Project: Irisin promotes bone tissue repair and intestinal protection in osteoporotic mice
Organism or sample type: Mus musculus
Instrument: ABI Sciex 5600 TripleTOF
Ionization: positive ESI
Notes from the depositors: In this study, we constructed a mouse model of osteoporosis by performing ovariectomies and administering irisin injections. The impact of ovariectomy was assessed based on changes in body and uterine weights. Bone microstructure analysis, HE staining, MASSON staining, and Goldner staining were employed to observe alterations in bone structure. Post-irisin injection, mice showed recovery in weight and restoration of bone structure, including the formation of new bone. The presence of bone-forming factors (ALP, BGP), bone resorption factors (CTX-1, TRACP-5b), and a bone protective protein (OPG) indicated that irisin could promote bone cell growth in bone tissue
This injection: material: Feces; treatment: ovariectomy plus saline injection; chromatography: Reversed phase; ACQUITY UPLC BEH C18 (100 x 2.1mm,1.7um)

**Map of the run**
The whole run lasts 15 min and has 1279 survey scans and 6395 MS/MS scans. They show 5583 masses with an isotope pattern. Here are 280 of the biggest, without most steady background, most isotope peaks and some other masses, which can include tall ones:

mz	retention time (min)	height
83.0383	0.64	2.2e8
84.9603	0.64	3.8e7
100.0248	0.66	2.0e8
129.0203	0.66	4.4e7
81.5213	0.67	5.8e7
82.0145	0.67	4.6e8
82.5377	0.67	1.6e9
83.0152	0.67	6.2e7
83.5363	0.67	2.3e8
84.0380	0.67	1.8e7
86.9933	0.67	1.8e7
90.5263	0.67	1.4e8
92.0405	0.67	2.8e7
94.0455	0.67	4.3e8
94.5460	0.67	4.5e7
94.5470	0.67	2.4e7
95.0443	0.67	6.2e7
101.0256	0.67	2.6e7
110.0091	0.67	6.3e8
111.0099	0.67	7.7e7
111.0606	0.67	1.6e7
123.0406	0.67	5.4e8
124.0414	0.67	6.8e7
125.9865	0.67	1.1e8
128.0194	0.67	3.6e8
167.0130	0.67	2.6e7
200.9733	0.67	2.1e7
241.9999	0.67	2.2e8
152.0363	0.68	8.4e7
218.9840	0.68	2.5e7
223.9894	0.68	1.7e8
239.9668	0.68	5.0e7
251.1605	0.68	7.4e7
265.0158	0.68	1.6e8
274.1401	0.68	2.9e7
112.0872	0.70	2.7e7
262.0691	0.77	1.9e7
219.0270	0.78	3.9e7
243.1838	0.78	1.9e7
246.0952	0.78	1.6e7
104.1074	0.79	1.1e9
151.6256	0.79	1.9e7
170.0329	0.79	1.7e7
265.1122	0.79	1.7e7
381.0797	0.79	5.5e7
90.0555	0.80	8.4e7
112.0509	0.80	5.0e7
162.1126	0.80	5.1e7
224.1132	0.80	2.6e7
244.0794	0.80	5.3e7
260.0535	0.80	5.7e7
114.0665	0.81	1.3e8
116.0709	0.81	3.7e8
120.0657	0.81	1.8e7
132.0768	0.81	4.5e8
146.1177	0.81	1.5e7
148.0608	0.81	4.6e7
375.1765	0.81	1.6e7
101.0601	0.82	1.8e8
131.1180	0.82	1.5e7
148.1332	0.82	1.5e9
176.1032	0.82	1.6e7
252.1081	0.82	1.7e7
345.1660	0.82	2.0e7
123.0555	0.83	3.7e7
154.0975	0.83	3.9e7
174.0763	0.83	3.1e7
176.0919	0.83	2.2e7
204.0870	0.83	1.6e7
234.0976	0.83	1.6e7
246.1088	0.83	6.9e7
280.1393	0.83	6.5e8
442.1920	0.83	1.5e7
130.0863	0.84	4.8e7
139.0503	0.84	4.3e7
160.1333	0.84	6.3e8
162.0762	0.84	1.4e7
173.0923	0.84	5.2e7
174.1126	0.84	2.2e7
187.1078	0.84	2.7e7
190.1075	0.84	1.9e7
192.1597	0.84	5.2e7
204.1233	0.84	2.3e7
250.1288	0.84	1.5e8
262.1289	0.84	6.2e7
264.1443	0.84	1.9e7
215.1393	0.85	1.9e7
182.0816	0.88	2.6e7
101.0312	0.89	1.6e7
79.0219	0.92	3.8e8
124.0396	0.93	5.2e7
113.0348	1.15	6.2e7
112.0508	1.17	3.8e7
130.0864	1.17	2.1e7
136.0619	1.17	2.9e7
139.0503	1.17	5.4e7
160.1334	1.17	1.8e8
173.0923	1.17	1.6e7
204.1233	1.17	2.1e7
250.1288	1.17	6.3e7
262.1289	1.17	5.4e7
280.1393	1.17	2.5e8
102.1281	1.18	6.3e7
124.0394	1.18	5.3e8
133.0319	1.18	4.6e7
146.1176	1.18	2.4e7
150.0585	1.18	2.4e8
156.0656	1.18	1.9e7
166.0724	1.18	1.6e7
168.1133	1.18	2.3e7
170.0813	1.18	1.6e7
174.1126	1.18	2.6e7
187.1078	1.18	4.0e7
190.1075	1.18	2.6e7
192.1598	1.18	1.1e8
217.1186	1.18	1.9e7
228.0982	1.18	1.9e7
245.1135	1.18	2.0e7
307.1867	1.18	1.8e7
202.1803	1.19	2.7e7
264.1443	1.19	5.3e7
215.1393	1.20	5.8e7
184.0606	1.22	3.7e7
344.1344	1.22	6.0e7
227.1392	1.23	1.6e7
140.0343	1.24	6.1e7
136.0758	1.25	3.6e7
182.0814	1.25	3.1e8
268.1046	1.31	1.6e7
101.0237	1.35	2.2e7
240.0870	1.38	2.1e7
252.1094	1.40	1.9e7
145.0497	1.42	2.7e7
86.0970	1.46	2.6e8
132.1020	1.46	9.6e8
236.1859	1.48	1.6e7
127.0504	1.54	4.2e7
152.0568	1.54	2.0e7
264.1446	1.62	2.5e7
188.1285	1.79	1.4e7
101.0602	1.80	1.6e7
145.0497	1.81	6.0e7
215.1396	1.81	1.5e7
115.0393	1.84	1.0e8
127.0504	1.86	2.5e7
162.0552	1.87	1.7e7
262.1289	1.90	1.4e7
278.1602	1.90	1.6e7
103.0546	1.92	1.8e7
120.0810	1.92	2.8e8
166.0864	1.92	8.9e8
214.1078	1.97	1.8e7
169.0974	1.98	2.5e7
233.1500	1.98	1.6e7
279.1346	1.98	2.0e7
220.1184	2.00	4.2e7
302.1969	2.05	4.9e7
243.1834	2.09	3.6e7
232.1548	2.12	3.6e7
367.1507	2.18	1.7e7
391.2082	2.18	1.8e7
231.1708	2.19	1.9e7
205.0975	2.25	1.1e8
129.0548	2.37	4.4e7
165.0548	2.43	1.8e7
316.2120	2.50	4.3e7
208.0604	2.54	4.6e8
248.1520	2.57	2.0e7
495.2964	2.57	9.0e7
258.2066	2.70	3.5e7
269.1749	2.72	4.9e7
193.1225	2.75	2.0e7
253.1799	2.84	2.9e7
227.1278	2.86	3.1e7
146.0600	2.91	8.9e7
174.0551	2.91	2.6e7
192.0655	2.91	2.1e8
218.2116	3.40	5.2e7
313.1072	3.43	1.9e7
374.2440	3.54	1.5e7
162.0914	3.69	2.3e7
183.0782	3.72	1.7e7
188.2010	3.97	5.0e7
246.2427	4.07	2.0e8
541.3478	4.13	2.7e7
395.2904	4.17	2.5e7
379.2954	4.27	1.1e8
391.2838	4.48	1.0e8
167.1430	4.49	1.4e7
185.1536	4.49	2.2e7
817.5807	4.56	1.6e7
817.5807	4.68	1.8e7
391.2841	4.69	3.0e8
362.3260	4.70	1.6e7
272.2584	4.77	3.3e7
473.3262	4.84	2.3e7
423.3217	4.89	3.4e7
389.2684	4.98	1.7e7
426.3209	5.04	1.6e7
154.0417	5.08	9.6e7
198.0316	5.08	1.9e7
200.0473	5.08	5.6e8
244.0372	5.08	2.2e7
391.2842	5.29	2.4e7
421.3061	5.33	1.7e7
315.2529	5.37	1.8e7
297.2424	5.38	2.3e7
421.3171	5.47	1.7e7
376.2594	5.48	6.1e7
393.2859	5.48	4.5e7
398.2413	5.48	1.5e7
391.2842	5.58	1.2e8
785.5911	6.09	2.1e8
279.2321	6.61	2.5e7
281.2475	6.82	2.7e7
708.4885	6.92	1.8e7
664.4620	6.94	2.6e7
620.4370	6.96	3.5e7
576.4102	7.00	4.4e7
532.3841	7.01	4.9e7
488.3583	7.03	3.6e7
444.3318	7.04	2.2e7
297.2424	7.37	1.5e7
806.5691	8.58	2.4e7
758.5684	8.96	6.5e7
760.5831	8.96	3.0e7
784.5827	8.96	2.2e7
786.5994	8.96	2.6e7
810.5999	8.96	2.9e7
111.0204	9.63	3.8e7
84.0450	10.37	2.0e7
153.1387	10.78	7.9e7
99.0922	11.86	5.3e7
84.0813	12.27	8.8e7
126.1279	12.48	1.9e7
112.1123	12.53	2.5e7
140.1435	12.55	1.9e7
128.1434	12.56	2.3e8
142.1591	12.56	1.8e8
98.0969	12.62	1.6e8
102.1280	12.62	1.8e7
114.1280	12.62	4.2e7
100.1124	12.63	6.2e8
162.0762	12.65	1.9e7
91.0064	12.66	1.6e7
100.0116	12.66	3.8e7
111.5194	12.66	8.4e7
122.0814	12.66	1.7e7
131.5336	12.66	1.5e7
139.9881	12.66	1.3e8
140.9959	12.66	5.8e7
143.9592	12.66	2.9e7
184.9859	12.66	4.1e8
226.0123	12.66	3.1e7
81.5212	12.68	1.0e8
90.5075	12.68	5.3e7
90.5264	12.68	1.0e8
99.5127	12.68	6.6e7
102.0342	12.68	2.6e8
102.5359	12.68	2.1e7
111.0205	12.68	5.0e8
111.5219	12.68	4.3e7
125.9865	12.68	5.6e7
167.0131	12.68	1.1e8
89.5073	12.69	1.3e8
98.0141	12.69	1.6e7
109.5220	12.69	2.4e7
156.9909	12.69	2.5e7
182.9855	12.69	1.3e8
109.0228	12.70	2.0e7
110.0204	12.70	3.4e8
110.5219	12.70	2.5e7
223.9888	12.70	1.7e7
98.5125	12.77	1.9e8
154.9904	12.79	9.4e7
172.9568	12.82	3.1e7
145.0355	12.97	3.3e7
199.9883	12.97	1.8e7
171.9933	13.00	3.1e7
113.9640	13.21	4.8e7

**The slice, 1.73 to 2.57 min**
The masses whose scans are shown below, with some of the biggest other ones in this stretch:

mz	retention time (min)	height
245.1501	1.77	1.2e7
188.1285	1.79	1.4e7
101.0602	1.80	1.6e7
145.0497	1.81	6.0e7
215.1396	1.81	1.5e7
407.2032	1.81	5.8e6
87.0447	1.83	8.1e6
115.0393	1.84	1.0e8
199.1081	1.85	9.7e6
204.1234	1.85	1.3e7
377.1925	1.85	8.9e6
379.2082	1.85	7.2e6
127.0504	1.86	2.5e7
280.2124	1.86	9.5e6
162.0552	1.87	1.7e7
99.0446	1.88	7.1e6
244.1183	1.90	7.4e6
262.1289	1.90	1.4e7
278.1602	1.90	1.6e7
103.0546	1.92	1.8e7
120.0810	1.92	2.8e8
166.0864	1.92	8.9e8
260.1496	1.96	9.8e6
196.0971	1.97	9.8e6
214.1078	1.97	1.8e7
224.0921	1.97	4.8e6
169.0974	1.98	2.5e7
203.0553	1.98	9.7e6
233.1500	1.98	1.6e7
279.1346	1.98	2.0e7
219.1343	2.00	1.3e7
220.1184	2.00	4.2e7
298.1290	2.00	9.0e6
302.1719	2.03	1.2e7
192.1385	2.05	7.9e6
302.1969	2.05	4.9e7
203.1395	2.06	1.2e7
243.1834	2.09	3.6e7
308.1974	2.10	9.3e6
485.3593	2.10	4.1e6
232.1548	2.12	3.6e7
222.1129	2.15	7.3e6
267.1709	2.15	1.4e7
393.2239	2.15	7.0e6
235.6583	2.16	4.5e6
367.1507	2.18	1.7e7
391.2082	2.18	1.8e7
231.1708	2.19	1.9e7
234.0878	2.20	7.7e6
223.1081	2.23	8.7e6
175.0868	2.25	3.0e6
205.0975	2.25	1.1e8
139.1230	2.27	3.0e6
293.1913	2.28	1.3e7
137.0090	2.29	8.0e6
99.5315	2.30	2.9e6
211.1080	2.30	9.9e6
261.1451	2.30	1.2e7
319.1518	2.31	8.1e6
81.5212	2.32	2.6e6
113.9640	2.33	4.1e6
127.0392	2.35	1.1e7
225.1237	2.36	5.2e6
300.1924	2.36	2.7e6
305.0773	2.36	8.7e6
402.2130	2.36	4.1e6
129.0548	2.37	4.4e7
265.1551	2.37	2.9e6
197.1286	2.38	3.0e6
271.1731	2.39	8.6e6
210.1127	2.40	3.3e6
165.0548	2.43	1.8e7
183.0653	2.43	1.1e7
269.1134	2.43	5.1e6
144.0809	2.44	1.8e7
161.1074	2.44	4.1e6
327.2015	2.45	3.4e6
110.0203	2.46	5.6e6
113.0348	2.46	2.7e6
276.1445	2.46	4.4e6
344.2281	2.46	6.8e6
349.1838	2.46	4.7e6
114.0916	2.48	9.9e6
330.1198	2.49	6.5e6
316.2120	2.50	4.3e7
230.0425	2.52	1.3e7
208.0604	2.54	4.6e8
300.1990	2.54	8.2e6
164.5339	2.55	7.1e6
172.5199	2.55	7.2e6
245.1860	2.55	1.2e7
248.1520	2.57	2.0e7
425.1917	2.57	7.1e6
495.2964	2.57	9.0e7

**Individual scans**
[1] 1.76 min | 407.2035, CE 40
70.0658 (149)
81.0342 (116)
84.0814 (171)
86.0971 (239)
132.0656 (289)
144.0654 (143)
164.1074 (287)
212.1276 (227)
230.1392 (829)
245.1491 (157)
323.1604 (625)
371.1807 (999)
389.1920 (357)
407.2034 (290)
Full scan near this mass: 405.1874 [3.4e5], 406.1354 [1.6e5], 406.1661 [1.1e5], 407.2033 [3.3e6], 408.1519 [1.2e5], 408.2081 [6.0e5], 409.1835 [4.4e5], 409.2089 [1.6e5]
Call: Likely formula C17H30N2O9 ([M+H]+, ion C17H31N2O9+). Class: Carboxylic acids and derivatives.
Annotated peaks:
70.0658 C4H8N+
81.0342 C5H5O+
84.0814 C5H10N+
86.0971 C5H12N+
132.0656 C5H10NO3+
144.0654 C6H10NO3+
164.1074 C10H14NO+
230.1392 C11H20NO4+
323.1604 C16H23N2O5+
389.1920 C17H29N2O8+ (H2O lost)
407.2034 C17H31N2O9+ (precursor)

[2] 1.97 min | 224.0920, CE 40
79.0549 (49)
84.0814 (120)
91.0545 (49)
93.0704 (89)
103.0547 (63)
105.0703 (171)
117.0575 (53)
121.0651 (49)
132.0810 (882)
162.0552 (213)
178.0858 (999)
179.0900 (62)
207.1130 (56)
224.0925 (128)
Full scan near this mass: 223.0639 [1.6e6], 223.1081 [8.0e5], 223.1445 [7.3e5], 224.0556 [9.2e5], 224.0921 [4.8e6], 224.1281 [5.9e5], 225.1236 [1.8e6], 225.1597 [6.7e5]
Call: Likely formula C11H13NO4 ([M+H]+, ion C11H14NO4+). Class: Carboxylic acids and derivatives.
Annotated peaks:
79.0549 C6H7+
84.0814 C5H10N+
91.0545 C7H7+
93.0704 C7H9+
103.0547 C8H7+
105.0703 C8H9+
121.0651 C8H9O+
132.0810 C9H10N+ (C2H4O4 lost)
162.0552 C9H8NO2+ (C2H6O2 lost)
224.0925 C11H14NO4+ (precursor)
Structure candidates for C11H13NO4 [M+H]+, most likely first:
2-(carboxymethylamino)-3-phenylpropanoic acid, O=C(O)CNC(Cc1ccccc1)C(=O)O, p=0.49
not listed, p=0.51

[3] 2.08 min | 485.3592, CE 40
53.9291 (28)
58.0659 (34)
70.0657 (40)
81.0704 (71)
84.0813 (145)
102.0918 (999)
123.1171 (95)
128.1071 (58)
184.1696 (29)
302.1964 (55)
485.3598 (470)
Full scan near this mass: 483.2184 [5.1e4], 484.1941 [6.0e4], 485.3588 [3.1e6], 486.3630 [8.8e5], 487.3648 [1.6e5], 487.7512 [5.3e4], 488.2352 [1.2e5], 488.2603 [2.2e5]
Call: [M+H]+ of C26H48N2O6, probably CC1(C)CC(OC(=O)CCC(=O)OC2CC(C)(C)N(CCO)C(C)(C)C2)CC(C)(C)N1CCO. Class: Piperidines.
Annotated peaks:
70.0657 C4H8N+
81.0704 C6H9+
84.0813 C5H10N+ tetrahydropyridinium (piperidine type)
102.0918 C5H12NO+
123.1171 C9H15+
128.1071 C7H14NO+
302.1964 C15H28NO5+ (*OC(=O)CCC(=O)OC1CC(C)(C)N(CCO)C(C)(C)C1)
485.3598 C26H49N2O6+ (precursor)
Structure candidates for C26H48N2O6 [M+H]+, most likely first:
CC1(C)CC(OC(=O)CCC(=O)OC2CC(C)(C)N(CCO)C(C)(C)C2)CC(C)(C)N1CCO, p=0.71
CCON1C(C)(C)CC(OC(=O)CCC(=O)OC2CC(C)(C)N(OCC)C(C)(C)C2)CC1(C)C, p=0.04
not listed, p=0.25

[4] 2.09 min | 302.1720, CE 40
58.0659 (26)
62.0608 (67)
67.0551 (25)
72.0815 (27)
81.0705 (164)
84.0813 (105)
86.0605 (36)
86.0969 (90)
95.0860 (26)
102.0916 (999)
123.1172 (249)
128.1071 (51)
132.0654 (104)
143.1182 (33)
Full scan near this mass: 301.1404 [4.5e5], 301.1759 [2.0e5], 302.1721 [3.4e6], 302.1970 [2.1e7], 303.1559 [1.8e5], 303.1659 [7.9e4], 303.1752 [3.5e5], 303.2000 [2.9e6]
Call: Best ion formula, uncertain: C13H24N3O5+. The spectrum may be mixed.
Annotated peaks:
62.0608 C2H8NO+
81.0705 C6H9+
84.0813 C5H10N+
86.0969 C5H12N+
102.0916 C5H12NO+
123.1172 C9H15+
128.1071 C7H14NO+
132.0654 C5H10NO3+

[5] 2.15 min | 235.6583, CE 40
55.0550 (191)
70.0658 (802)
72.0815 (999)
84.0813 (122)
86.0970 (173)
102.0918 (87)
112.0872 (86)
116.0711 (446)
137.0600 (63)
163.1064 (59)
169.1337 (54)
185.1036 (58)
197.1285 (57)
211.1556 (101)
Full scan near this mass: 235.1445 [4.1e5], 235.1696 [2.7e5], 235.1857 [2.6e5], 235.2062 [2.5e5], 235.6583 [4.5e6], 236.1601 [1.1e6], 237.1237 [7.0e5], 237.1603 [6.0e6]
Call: No confident formula. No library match.

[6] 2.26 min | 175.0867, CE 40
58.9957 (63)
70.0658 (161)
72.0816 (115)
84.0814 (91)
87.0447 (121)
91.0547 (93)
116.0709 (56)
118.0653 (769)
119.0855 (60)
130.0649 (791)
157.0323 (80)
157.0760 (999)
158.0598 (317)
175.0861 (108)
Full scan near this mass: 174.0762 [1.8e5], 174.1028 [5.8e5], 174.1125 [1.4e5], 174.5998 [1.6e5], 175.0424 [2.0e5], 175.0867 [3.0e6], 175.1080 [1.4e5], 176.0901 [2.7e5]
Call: [M+H]+ of C10H10N2O; best candidate, uncertain: 2-amino-1-(1H-indol-3-yl)ethanone, NCC(=O)c1c[nH]c2ccccc12.
Annotated peaks:
70.0658 C4H8N+
91.0547 C7H7+ (C3H4N2O lost)
118.0653 C8H8N+ (C2H3NO lost)
119.0855 C9H11+ (CN2O lost)
130.0649 C9H8N+ (CH3NO lost)
157.0760 C10H9N2+ (H2O lost)
158.0598 C10H8NO+ (NH3 lost)
175.0861 C10H11N2O+ (precursor)
Structure candidates for C10H10N2O [M+H]+, most likely first:
2-amino-1-(1H-indol-3-yl)ethanone, NCC(=O)c1c[nH]c2ccccc12, p=0.64
not listed, p=0.36

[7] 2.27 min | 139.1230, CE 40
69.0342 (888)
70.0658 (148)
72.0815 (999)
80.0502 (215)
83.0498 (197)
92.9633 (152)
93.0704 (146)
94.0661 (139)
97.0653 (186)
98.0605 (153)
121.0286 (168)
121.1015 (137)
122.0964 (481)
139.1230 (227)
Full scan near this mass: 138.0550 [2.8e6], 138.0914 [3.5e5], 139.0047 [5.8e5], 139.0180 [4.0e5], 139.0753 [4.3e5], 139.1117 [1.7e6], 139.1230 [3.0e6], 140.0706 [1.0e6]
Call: Best ion formula, uncertain: C8H15N2+. Possibly formed in the source. The spectrum may be mixed.
Annotated peaks:
70.0658 C4H8N+ (C4H7N lost)
72.0815 C4H10N+ (C4H5N lost)
80.0502 C5H6N+ (C3H9N lost)
93.0704 C7H9+ (CH6N2 lost)
94.0661 C6H8N+ (C2H7N lost)
122.0964 C8H12N+ (NH3 lost)
139.1230 C8H15N2+ (precursor)

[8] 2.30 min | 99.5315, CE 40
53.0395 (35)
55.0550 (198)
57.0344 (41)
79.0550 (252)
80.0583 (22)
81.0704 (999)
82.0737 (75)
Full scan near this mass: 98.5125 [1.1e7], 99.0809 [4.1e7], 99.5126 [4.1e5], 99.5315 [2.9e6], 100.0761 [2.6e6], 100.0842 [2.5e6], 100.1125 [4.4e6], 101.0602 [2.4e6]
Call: No confident formula. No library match. The spectrum may be mixed.

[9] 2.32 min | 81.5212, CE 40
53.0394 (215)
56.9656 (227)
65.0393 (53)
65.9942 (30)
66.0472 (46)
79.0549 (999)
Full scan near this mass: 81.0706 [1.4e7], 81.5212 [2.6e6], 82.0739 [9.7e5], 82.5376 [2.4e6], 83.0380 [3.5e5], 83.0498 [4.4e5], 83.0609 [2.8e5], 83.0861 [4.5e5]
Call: No confident formula. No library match. The spectrum may be mixed.

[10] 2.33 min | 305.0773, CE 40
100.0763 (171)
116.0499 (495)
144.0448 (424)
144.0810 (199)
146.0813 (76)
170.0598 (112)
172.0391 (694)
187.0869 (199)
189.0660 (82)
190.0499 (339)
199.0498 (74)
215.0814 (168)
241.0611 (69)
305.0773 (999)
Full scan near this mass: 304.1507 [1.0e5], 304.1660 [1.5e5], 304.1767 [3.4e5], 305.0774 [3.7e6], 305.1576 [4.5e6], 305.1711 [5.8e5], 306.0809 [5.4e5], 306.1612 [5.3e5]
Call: [M+H]+ of C14H12N2O6; a weak lead is 2-(2-oxo-1,2-dihydroquinoline-4-carboxamido)succinic acid, O=C(O)CC(NC(=O)c1cc(O)nc2ccccc12)C(=O)O or something close to it. Class: Carboxylic acids and derivatives. The spectrum may be mixed.
Annotated peaks:
116.0499 C8H6N+
144.0448 C9H6NO+
144.0810 C10H10N+
170.0598 C11H8NO+
172.0391 C10H6NO2+
187.0869 C11H11N2O+
189.0660 C10H9N2O2+
190.0499 C10H8NO3+
215.0814 C12H11N2O2+ (C2H2O4 lost)
241.0611 C13H9N2O3+ (CH2O2 + H2O lost)
305.0773 C14H13N2O6+ (precursor)
Structure candidates for C14H12N2O6 [M+H]+, most likely first:
2-(2-oxo-1,2-dihydroquinoline-4-carboxamido)succinic acid, O=C(O)CC(NC(=O)c1cc(O)nc2ccccc12)C(=O)O, p=0.17
not listed, p=0.83

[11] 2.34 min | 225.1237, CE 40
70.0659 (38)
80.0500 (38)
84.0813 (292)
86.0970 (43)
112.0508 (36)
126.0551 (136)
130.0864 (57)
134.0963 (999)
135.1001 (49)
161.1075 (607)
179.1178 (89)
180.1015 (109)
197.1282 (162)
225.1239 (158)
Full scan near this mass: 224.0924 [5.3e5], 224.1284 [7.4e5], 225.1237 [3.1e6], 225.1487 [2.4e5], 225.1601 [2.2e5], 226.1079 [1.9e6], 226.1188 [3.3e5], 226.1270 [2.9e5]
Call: Composition C11H17N2O3+; not identified further.
Annotated peaks:
84.0813 C5H10N+
86.0970 C5H12N+
126.0551 C6H8NO2+ (C5H9NO lost)
130.0864 C6H12NO2+ (C5H5NO lost)
134.0963 C9H12N+ (C2H5NO3 lost)
161.1075 C10H13N2+ (CH2O2 + H2O lost)
179.1178 C10H15N2O+ (CH2O2 lost)
197.1282 C10H17N2O2+ (CO lost)
225.1239 C11H17N2O3+ (precursor)

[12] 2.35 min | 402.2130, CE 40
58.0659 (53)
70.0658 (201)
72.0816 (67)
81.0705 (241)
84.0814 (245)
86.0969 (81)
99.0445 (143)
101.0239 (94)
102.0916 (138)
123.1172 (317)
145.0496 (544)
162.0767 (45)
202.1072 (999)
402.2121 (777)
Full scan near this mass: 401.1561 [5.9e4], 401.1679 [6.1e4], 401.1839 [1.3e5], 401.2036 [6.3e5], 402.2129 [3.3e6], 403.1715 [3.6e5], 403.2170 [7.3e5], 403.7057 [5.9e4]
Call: Likely formula C19H31NO8 ([M+H]+, ion C19H32NO8+). Class: Carboxylic acids and derivatives.
Annotated peaks:
58.0659 C3H8N+
70.0658 C4H8N+
72.0816 C4H10N+
81.0705 C6H9+
84.0814 C5H10N+
86.0969 C5H12N+
99.0445 C5H7O2+
101.0239 C4H5O3+
102.0916 C5H12NO+
123.1172 C9H15+
145.0496 C6H9O4+
162.0767 C6H12NO4+
202.1072 C9H16NO4+
402.2121 C19H32NO8+ (precursor)
Structure candidates for C19H31NO8 [M+H]+, most likely first:
CC1(C)CC(OC(=O)CCC(=O)O)CC(C)(C)N1CCOC(=O)CCC(=O)O (in silico), p=0.22
not listed, p=0.78

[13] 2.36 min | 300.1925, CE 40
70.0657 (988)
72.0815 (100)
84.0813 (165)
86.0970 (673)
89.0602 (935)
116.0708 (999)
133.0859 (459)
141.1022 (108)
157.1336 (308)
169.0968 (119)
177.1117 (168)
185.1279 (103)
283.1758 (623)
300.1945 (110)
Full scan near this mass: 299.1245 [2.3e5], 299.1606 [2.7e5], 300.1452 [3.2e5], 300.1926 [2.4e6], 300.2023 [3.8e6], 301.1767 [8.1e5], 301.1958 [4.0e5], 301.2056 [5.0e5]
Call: Likely formula C14H25N3O4 ([M+H]+, ion C14H26N3O4+). Class: Carboxylic acids and derivatives.
Annotated peaks:
70.0657 C4H8N+
72.0815 C4H10N+
84.0813 C5H10N+
86.0970 C5H12N+
116.0708 C5H10NO2+
141.1022 C7H13N2O+
157.1336 C8H17N2O+
169.0968 C8H13N2O2+
300.1945 C14H26N3O4+ (precursor)
Structure candidates for C14H25N3O4 [M+H]+, most likely first:
Ala-Ile-Pro, CCC(C)C(NC(=O)C(C)N)C(=O)N1CCCC1C(=O)O, p=0.20
Ala-Leu-Pro, CC(C)CC(NC(=O)C(C)N)C(=O)N1CCCC1C(=O)O, p=0.07
not listed, p=0.73

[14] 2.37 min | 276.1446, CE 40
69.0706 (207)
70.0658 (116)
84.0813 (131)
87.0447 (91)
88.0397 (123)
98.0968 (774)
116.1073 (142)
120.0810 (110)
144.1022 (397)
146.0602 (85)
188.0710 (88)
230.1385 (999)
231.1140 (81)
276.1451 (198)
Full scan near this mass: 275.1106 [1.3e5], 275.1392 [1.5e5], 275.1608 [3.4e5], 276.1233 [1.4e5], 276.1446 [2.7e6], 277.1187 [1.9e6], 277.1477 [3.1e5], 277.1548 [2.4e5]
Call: Likely formula C12H21NO6 ([M+H]+, ion C12H22NO6+). Class: Carboxylic acids and derivatives.
Annotated peaks:
69.0706 C5H9+
70.0658 C4H8N+
84.0813 C5H10N+
87.0447 C4H7O2+
88.0397 C3H6NO2+
98.0968 C6H12N+
116.1073 C6H14NO+
120.0810 C8H10N+
144.1022 C7H14NO2+
146.0602 C9H8NO+
188.0710 C11H10NO2+
230.1385 C11H20NO4+ (CH2O2 lost)
276.1451 C12H22NO6+ (precursor)

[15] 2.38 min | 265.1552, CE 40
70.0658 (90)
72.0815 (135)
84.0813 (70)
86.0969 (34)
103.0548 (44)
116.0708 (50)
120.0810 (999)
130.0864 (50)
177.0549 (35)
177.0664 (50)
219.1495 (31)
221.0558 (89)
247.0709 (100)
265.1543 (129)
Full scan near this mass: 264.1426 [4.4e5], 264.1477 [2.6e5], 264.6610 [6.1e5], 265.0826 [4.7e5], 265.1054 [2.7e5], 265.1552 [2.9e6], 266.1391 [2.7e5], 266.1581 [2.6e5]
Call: Level 3: C14H20N2O3 | [M+H]+ | Phenylalanylvaline or isomer | CC(C)C(NC(=O)C(N)Cc1ccccc1)C(=O)O.
Annotated peaks:
70.0658 C4H8N+
72.0815 C4H10N+
84.0813 C5H10N+
86.0969 C5H12N+
103.0548 C8H7+
120.0810 C8H10N+
219.1495 C13H19N2O+ (CH2O2 lost)
265.1543 C14H21N2O3+ (precursor)

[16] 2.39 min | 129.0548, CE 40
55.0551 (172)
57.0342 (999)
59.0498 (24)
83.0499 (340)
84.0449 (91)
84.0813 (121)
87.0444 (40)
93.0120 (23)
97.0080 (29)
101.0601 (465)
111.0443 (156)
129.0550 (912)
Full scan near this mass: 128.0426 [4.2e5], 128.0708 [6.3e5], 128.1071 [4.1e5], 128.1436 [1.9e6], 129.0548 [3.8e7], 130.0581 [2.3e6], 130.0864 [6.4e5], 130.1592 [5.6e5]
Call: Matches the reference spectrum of 4-Hydroxy-2,5-Dimethylfuran-3(2h)-One. Formula C6H8O3, ion [M+H]+, structure CC1=C(O)C(=O)C(C)O1.
Annotated peaks:
55.0551 C4H7+ (C2H2O3 lost)
57.0342 C3H5O+ (C3H4O2 lost)
83.0499 C5H7O+ (CH2O2 lost)
87.0444 C4H7O2+ (C2H2O lost)
101.0601 C5H9O2+ (CO lost)
111.0443 C6H7O2+ (H2O lost)
129.0550 C6H9O3+ (precursor)

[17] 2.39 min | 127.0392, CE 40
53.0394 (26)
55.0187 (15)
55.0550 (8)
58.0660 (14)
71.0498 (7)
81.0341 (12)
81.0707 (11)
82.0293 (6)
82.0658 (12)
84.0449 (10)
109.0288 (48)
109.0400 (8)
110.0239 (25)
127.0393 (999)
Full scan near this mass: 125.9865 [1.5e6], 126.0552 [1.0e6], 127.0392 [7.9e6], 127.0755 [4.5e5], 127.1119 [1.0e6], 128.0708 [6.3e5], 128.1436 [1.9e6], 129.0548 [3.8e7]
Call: Composition C6H7O3+; not identified further.
Annotated peaks:
53.0394 C4H5+ (C2H2O3 lost)
55.0187 C3H3O+ (C3H4O2 lost)
55.0550 C4H7+ (C2O3 lost)
71.0498 C4H7O+ (C2O2 lost)
81.0341 C5H5O+ (CH2O2 lost)
109.0288 C6H5O2+ (H2O lost)
127.0393 C6H7O3+ (precursor)

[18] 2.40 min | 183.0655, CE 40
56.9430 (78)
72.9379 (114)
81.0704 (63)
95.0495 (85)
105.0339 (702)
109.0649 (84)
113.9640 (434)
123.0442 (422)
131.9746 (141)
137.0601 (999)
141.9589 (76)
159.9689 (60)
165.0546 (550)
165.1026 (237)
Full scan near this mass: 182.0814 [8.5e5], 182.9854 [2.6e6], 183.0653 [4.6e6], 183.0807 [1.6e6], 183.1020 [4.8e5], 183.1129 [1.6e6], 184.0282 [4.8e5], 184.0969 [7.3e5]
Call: Likely formula C9H10O4 ([M+H]+, ion C9H11O4+).
Annotated peaks:
81.0704 C6H9+
95.0495 C6H7O+ (C3H4O3 lost)
105.0339 C7H5O+ (C2H6O3 lost)
109.0649 C7H9O+ (C2H2O3 lost)
123.0442 C7H7O2+ (C2H4O2 lost)
137.0601 C8H9O2+ (CH2O2 lost)
165.0546 C9H9O3+ (H2O lost)
Structure candidates for C9H10O4 [M+H]+, most likely first:
3,5-Dihydroxyphenylpropionoic acid, O=C(O)CCc1cc(O)cc(O)c1, p=0.47
Dictyofuran A, Cc1cc2c(o1)CC(O)C(O)C2=O, p=0.04
not listed, p=0.49

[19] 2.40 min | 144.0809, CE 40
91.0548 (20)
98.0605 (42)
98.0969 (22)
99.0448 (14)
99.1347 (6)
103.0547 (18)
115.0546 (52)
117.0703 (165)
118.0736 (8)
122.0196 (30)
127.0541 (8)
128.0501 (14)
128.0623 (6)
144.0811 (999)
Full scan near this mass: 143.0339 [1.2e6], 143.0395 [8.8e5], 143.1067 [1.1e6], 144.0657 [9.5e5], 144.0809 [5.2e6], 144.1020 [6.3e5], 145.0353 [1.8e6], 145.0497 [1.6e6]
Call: Composition C10H10N+; not identified further. Possibly formed in the source.
Annotated peaks:
91.0548 C7H7+ (C3H3N lost)
103.0547 C8H7+ (C2H3N lost)
115.0546 C9H7+ (CH3N lost)
117.0703 C9H9+ (HCN lost)
127.0541 C10H7+ (NH3 lost)
128.0501 C9H6N+ (CH4 lost)
144.0811 C10H10N+ (precursor)

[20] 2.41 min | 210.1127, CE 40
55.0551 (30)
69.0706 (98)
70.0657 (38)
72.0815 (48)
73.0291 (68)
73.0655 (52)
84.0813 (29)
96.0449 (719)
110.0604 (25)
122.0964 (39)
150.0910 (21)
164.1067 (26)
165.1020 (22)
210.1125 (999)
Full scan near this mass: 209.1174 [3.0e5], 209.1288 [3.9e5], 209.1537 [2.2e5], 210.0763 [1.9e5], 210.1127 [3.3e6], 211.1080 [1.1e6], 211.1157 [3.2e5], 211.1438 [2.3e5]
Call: Best ion formula, uncertain: C11H16NO3+.
Annotated peaks:
55.0551 C4H7+
69.0706 C5H9+
70.0657 C4H8N+
72.0815 C4H10N+
73.0291 C3H5O2+
73.0655 C4H9O+
84.0813 C5H10N+
96.0449 C5H6NO+
122.0964 C8H12N+ (C3H4O3 lost)
210.1125 C11H16NO3+ (precursor)

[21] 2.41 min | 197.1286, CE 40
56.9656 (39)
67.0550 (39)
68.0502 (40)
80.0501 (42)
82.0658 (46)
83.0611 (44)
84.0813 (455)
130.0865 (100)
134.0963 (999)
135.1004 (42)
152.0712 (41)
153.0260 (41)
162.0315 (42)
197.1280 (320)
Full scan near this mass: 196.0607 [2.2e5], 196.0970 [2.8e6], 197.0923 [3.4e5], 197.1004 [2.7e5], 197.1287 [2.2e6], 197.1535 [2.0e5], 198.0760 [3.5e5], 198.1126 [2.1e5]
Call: Composition C10H17N2O2+; not identified further. Class: Carboxylic acids and derivatives.
Annotated peaks:
68.0502 C4H6N+
80.0501 C5H6N+
82.0658 C5H8N+
83.0611 C4H7N2+
84.0813 C5H10N+
130.0865 C6H12NO2+ (C4H5N lost)
134.0963 C9H12N+ (CH5NO2 lost)
152.0712 C8H10NO2+ (C2H7N lost)
197.1280 C10H17N2O2+ (precursor)

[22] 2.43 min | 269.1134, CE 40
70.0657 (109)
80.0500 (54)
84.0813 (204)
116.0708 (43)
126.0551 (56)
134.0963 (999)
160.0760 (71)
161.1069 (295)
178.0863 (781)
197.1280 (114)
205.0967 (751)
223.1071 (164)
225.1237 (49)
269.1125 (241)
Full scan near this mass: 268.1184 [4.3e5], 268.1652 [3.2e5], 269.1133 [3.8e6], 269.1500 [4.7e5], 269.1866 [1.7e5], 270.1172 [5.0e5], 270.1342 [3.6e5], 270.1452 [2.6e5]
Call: Likely formula C12H16N2O5 ([M+H]+, ion C12H17N2O5+). Class: Carboxylic acids and derivatives.
Annotated peaks:
70.0657 C4H8N+
80.0500 C5H6N+
84.0813 C5H10N+
116.0708 C5H10NO2+
126.0551 C6H8NO2+
134.0963 C9H12N+
160.0760 C10H10NO+
161.1069 C10H13N2+
178.0863 C10H12NO2+ (C2H5NO3 lost)
225.1237 C11H17N2O3+ (CO2 lost)
269.1125 C12H17N2O5+ (precursor)
Structure candidates for C12H16N2O5 [M+H]+, most likely first:
NC(CCCCn1c(C=O)ccc1C(=O)O)C(=O)O (in silico), p=0.18
not listed, p=0.82

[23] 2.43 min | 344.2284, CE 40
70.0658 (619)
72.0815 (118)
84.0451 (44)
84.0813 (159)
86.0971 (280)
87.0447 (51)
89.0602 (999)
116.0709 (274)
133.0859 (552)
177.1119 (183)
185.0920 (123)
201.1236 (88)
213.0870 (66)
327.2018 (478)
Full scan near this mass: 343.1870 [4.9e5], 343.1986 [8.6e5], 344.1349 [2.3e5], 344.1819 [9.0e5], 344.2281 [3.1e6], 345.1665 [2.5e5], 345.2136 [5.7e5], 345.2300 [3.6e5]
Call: Best ion formula, uncertain: C14H34NO8+. This scan alone may not settle the call.
Annotated peaks:
87.0447 C4H7O2+
89.0602 C4H9O2+
133.0859 C6H13O3+
177.1119 C8H17O4+
327.2018 C14H31O8+ (NH3 lost)

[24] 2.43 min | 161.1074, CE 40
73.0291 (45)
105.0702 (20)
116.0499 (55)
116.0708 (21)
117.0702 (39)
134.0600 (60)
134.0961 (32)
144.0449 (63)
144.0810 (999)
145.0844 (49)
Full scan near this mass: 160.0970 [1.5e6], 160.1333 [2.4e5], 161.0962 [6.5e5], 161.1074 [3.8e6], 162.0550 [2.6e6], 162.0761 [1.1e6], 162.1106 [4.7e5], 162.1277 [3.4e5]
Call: Appears at about the same time as scan 22, whose fragments include this mass, so it may be a piece broken off in the ion source. Without that clue: [M+H]+ of C10H12N2; best candidate, uncertain: Tryptamine, NCCc1c[nH]c2ccccc12. Class: Indoles and derivatives.
Annotated peaks:
116.0499 C8H6N+ (C2H7N lost)
144.0810 C10H10N+ (NH3 lost)
Structure candidates for C10H12N2 [M+H]+, most likely first:
Tryptamine, NCCc1c[nH]c2ccccc12, p=0.66
not listed, p=0.34

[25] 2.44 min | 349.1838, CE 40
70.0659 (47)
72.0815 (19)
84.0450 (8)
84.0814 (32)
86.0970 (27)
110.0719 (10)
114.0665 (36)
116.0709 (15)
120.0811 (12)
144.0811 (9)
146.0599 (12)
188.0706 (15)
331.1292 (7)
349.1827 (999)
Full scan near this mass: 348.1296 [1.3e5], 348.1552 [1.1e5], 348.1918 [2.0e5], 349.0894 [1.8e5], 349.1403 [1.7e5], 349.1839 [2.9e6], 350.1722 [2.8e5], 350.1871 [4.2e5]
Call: Elutes with scan 23, and together they fit one molecule, C14H30O8, as [M+NH4]+ there and [M+Na]+ here. Going by this scan only: Fragments with one fitting formula: 144.0811 C10H10N+, 120.0811 C8H10N+, 116.0709 C5H10NO2+, 114.0665 C4H8N3O+, 110.0719 C5H8N3+, 86.0970 C5H12N+, 84.0814 C5H10N+, 84.0450 C4H6NO+, 72.0815 C4H10N+, 70.0659 C4H8N+. Commonly read as 120.0811 (phenylalanine immonium), 110.0719 (histidine immonium), 86.0970 (leucine or isoleucine immonium), though other structures fit. No confident formula. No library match.

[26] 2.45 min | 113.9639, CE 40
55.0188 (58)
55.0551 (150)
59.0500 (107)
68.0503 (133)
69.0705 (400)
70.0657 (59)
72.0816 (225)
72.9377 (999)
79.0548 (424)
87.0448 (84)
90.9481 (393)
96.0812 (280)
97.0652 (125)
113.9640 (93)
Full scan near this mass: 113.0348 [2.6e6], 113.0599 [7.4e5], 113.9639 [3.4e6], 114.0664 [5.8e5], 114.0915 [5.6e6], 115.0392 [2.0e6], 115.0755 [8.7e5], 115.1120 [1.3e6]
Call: Reads as iron adduct ion (FeC2H4NO+). The spectrum may be mixed.

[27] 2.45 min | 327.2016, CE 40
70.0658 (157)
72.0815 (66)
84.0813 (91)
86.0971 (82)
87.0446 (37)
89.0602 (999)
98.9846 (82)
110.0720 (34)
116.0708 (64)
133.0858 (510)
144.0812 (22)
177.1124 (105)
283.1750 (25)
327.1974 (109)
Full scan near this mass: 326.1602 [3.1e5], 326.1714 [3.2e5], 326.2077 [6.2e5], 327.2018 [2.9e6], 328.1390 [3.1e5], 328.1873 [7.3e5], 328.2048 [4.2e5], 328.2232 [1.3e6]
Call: Comes out with scan 23, and together they fit one molecule, C14H30O8, as [M+NH4]+ there and [M+H]+ here. Without that clue: Fragments with one fitting formula: 116.0708 C5H10NO2+, 89.0602 C4H9O2+, 86.0971 C5H12N+, 84.0813 C5H10N+, 72.0815 C4H10N+, 70.0658 C4H8N+. Commonly read as 89.0602 (polyethylene glycol unit), 70.0658 (proline immonium), though other structures fit. No confident formula. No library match.

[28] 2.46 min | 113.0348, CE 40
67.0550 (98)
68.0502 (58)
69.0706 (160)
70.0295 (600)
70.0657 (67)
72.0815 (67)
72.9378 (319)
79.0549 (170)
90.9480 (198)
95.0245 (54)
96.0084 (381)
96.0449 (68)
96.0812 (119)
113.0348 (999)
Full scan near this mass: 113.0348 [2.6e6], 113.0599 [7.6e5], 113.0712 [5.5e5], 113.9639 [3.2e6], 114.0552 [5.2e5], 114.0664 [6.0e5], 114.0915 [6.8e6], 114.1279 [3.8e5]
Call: Likely formula C4H4N2O2 ([M+H]+, ion C4H5N2O2+).

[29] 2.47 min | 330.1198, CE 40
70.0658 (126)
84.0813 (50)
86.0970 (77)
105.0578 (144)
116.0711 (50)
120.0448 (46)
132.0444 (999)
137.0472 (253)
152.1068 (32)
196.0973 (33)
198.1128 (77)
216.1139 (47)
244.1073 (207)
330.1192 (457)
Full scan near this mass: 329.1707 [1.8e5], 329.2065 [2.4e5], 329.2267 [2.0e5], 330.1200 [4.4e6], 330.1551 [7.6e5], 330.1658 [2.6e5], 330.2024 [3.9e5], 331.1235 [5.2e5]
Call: Likely formula C15H15N5O4 ([M+H]+, ion C15H16N5O4+).
Annotated peaks:
70.0658 C4H8N+
84.0813 C5H10N+
105.0578 C7H7N+•
116.0711 C5H10NO2+
120.0448 C7H6NO+
132.0444 C8H6NO+
137.0472 C5H5N4O+
216.1139 C12H14N3O+
330.1192 C15H16N5O4+ (precursor)

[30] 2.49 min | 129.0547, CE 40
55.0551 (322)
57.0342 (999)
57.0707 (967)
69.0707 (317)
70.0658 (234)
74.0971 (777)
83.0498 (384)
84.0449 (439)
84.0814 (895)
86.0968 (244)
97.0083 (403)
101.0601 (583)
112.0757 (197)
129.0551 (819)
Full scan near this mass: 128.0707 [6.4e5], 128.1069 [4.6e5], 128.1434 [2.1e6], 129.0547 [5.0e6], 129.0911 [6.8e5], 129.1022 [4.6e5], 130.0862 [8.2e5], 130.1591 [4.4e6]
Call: Losses from the precursor: CO to 101.0601, CH2O2 to 83.0498, C2H2O3 to 55.0551. Fragments with one fitting formula: 101.0601 C5H9O2+, 84.0449 C4H6NO+, 83.0498 C5H7O+, 69.0707 C5H9+, 57.0707 C4H9+, 57.0342 C3H5O+. Commonly read as 84.0449 (glutamate or glutamine fragment), though other structures fit. No confident formula. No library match.

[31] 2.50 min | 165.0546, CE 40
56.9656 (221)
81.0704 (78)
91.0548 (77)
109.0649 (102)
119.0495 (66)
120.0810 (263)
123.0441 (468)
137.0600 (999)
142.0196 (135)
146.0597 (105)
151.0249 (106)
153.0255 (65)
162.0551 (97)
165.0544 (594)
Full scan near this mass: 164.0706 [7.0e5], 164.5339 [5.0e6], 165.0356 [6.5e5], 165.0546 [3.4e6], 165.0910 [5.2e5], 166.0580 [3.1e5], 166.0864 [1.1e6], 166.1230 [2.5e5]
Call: Comes out with scan 18, and together they fit one molecule, C9H10O4, as [M+H]+ there and [M+H-H2O]+ here. From this scan alone: Losses from the precursor: CO to 137.0600, C2H2O to 123.0441. Candidate ion formulas, none certain: C9H9O3+, score 0.92. Under C9H9O3+: fragments: 137.0600 C8H9O2+, 123.0441 C7H7O2+, 119.0495 C8H7O+, 109.0649 C7H9O+, 91.0548 C7H7+, 81.0704 C6H9+. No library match. The spectrum may be mixed.

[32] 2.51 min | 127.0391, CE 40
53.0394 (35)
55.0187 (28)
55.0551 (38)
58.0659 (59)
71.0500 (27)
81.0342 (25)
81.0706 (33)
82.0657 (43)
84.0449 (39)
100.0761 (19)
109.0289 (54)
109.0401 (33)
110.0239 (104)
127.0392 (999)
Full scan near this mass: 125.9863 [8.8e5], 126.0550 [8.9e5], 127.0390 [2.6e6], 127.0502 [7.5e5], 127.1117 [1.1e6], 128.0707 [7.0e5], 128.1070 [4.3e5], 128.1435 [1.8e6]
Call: Composition C6H7O3+; not identified further.

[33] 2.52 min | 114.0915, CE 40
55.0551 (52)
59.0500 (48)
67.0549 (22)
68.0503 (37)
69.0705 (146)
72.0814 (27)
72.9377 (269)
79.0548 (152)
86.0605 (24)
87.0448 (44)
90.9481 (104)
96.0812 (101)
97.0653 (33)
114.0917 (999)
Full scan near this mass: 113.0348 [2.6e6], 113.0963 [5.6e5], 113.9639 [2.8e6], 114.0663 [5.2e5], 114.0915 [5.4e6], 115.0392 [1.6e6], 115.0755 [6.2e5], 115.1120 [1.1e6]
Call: Composition C6H12NO+; not identified further. Possibly formed in the source.
Annotated peaks:
55.0551 C4H7+ (C2H5NO lost)
59.0500 C3H7O+ (C3H5N lost)
67.0549 C5H7+ (CH5NO lost)
68.0503 C4H6N+ (C2H6O lost)
69.0705 C5H9+ (CH3NO lost)
72.0814 C4H10N+ (C2H2O lost)
79.0548 C6H7+ (H2O + NH3 lost)
86.0605 C4H8NO+ (C2H4 lost)
96.0812 C6H10N+ (H2O lost)
97.0653 C6H9O+ (NH3 lost)
114.0917 C6H12NO+ (precursor)

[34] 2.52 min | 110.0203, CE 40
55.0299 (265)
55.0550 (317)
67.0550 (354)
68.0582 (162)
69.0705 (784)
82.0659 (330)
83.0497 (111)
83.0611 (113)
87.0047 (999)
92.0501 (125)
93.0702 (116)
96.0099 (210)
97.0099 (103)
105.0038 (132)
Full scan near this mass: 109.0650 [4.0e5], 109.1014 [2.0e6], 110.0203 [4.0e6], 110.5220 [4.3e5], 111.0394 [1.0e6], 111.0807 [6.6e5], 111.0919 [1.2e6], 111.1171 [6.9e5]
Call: No confident formula. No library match.

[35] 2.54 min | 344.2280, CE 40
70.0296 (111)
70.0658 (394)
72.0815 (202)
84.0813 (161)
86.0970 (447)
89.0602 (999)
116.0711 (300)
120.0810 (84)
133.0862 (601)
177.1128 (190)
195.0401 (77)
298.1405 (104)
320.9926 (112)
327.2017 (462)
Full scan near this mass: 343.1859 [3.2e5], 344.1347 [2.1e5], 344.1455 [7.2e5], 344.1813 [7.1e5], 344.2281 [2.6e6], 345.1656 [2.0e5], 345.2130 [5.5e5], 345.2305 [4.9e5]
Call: Composition C14H34NO8+; not identified further. Class: Organooxygen compounds. This scan alone may not settle the call.
Annotated peaks:
89.0602 C4H9O2+
133.0862 C6H13O3+
177.1128 C8H17O4+
327.2017 C14H31O8+ (NH3 lost)

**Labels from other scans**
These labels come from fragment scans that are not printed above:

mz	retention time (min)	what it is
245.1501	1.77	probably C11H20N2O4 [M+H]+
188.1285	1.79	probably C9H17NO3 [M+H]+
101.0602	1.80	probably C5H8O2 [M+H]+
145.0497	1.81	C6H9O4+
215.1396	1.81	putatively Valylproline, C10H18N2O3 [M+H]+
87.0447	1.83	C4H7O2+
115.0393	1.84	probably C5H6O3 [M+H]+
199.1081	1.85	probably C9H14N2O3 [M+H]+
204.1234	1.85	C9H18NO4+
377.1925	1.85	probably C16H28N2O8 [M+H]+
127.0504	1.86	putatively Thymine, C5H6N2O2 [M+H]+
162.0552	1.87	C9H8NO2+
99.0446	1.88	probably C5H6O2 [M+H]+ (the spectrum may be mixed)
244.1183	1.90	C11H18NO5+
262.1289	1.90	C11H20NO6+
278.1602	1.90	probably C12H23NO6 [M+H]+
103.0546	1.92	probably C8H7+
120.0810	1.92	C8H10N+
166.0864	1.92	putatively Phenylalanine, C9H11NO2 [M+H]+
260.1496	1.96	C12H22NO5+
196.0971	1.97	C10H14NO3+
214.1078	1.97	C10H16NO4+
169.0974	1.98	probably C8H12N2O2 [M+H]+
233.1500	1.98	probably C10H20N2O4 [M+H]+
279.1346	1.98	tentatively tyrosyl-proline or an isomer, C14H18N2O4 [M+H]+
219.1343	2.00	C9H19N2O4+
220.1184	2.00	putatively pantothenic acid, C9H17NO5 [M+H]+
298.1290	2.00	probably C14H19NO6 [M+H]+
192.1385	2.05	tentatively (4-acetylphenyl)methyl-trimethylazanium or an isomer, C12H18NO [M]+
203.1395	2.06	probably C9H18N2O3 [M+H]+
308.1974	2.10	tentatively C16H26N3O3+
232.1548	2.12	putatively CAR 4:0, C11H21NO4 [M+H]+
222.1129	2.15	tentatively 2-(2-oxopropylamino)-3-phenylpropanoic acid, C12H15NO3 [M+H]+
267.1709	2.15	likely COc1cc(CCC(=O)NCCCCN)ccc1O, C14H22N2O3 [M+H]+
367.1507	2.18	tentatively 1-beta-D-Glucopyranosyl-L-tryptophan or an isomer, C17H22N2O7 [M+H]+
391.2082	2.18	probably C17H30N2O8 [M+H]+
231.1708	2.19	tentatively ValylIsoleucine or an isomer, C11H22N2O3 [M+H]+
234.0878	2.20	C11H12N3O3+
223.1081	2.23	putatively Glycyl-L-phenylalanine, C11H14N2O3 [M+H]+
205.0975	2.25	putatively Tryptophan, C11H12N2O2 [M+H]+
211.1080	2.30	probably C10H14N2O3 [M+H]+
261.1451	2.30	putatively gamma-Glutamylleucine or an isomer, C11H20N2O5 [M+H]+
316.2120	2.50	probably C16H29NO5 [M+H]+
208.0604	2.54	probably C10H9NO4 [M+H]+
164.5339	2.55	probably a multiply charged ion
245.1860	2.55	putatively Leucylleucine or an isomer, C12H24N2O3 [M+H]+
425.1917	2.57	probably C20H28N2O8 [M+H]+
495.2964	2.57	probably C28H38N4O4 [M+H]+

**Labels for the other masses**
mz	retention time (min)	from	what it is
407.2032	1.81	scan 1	probably C17H30N2O9 [M+H]+
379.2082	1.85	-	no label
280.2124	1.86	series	likely an ethoxylated polymer, one of a series with steps of C2H4O
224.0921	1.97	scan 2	probably C11H13NO4 [M+H]+
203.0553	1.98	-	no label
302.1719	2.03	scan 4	tentatively C13H24N3O5+ (the spectrum may be mixed)
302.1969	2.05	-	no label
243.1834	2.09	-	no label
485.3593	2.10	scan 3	likely CC1(C)CC(OC(=O)CCC(=O)OC2CC(C)(C)N(CCO)C(C)(C)C2)CC(C)(C)N1CCO, C26H48N2O6 [M+H]+, usually a lab contaminant
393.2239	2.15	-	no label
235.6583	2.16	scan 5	no label
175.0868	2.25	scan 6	tentatively 2-amino-1-(1H-indol-3-yl)ethanone, C10H10N2O [M+H]+
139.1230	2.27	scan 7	tentatively C8H15N2+ (the spectrum may be mixed)
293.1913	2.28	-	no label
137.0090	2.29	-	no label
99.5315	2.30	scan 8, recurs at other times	no label (perhaps background, or a peak's tail)
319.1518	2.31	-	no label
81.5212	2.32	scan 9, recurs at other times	no label (perhaps background, or a peak's tail)
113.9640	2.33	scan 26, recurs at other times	probably an iron adduct ion (perhaps background, or a peak's tail)
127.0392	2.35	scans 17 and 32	C6H7O3+
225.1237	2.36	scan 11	C11H17N2O3+
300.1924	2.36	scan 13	probably C14H25N3O4 [M+H]+
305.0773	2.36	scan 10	tentatively 2-(2-oxo-1,2-dihydroquinoline-4-carboxamido)succinic acid or an isomer, C14H12N2O6 [M+H]+ (the spectrum may be mixed)
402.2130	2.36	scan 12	probably C19H31NO8 [M+H]+
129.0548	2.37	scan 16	putatively 4-Hydroxy-2,5-Dimethylfuran-3(2h)-One, C6H8O3 [M+H]+
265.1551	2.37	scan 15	tentatively Phenylalanylvaline or an isomer, C14H20N2O3 [M+H]+
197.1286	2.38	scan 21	C10H17N2O2+
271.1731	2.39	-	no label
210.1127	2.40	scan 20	tentatively C11H16NO3+
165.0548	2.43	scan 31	no label
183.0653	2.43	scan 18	probably C9H10O4 [M+H]+
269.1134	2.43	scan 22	probably C12H16N2O5 [M+H]+
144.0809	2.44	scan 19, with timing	probably [M+H-NH3]+ of the molecule that gives 161.1074 (tentatively Tryptamine)
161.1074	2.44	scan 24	tentatively Tryptamine, C10H12N2 [M+H]+
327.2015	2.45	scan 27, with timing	probably [M+H]+ of the molecule that gives 344.2281 (tentatively C14H30O8)
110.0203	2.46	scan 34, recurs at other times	no label (perhaps background, or a peak's tail)
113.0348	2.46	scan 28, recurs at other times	probably C4H4N2O2 [M+H]+ (perhaps background, or a peak's tail)
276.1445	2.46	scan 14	probably C12H21NO6 [M+H]+
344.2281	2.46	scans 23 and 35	tentatively C14H34NO8+, which with 327.2015 and 349.1838 fits [M+NH4]+ of C14H30O8
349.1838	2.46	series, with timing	probably [M+Na]+ of the molecule that gives 344.2281 (tentatively C14H30O8)
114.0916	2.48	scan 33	C6H12NO+
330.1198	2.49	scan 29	probably C15H15N5O4 [M+H]+
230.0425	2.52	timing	probably [M+Na]+ of the molecule that gives 208.0604 (C10H9NO4)
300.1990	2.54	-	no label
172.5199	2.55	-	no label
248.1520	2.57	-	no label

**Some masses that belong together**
- At 2.44 min, 2 masses probably come from one molecule, tentatively Tryptamine (C10H12N2): 161.1074 [M+H]+ and 144.0809 [M+H-NH3]+.
- At 2.46 min, 3 masses probably come from one molecule, C14H30O8: 344.2281 [M+NH4]+, 327.2015 [M+H]+ and 349.1838 [M+Na]+.
- At 2.54 min, 2 masses probably come from one molecule, C10H9NO4: 208.0604 [M+H]+ and 230.0425 [M+Na]+.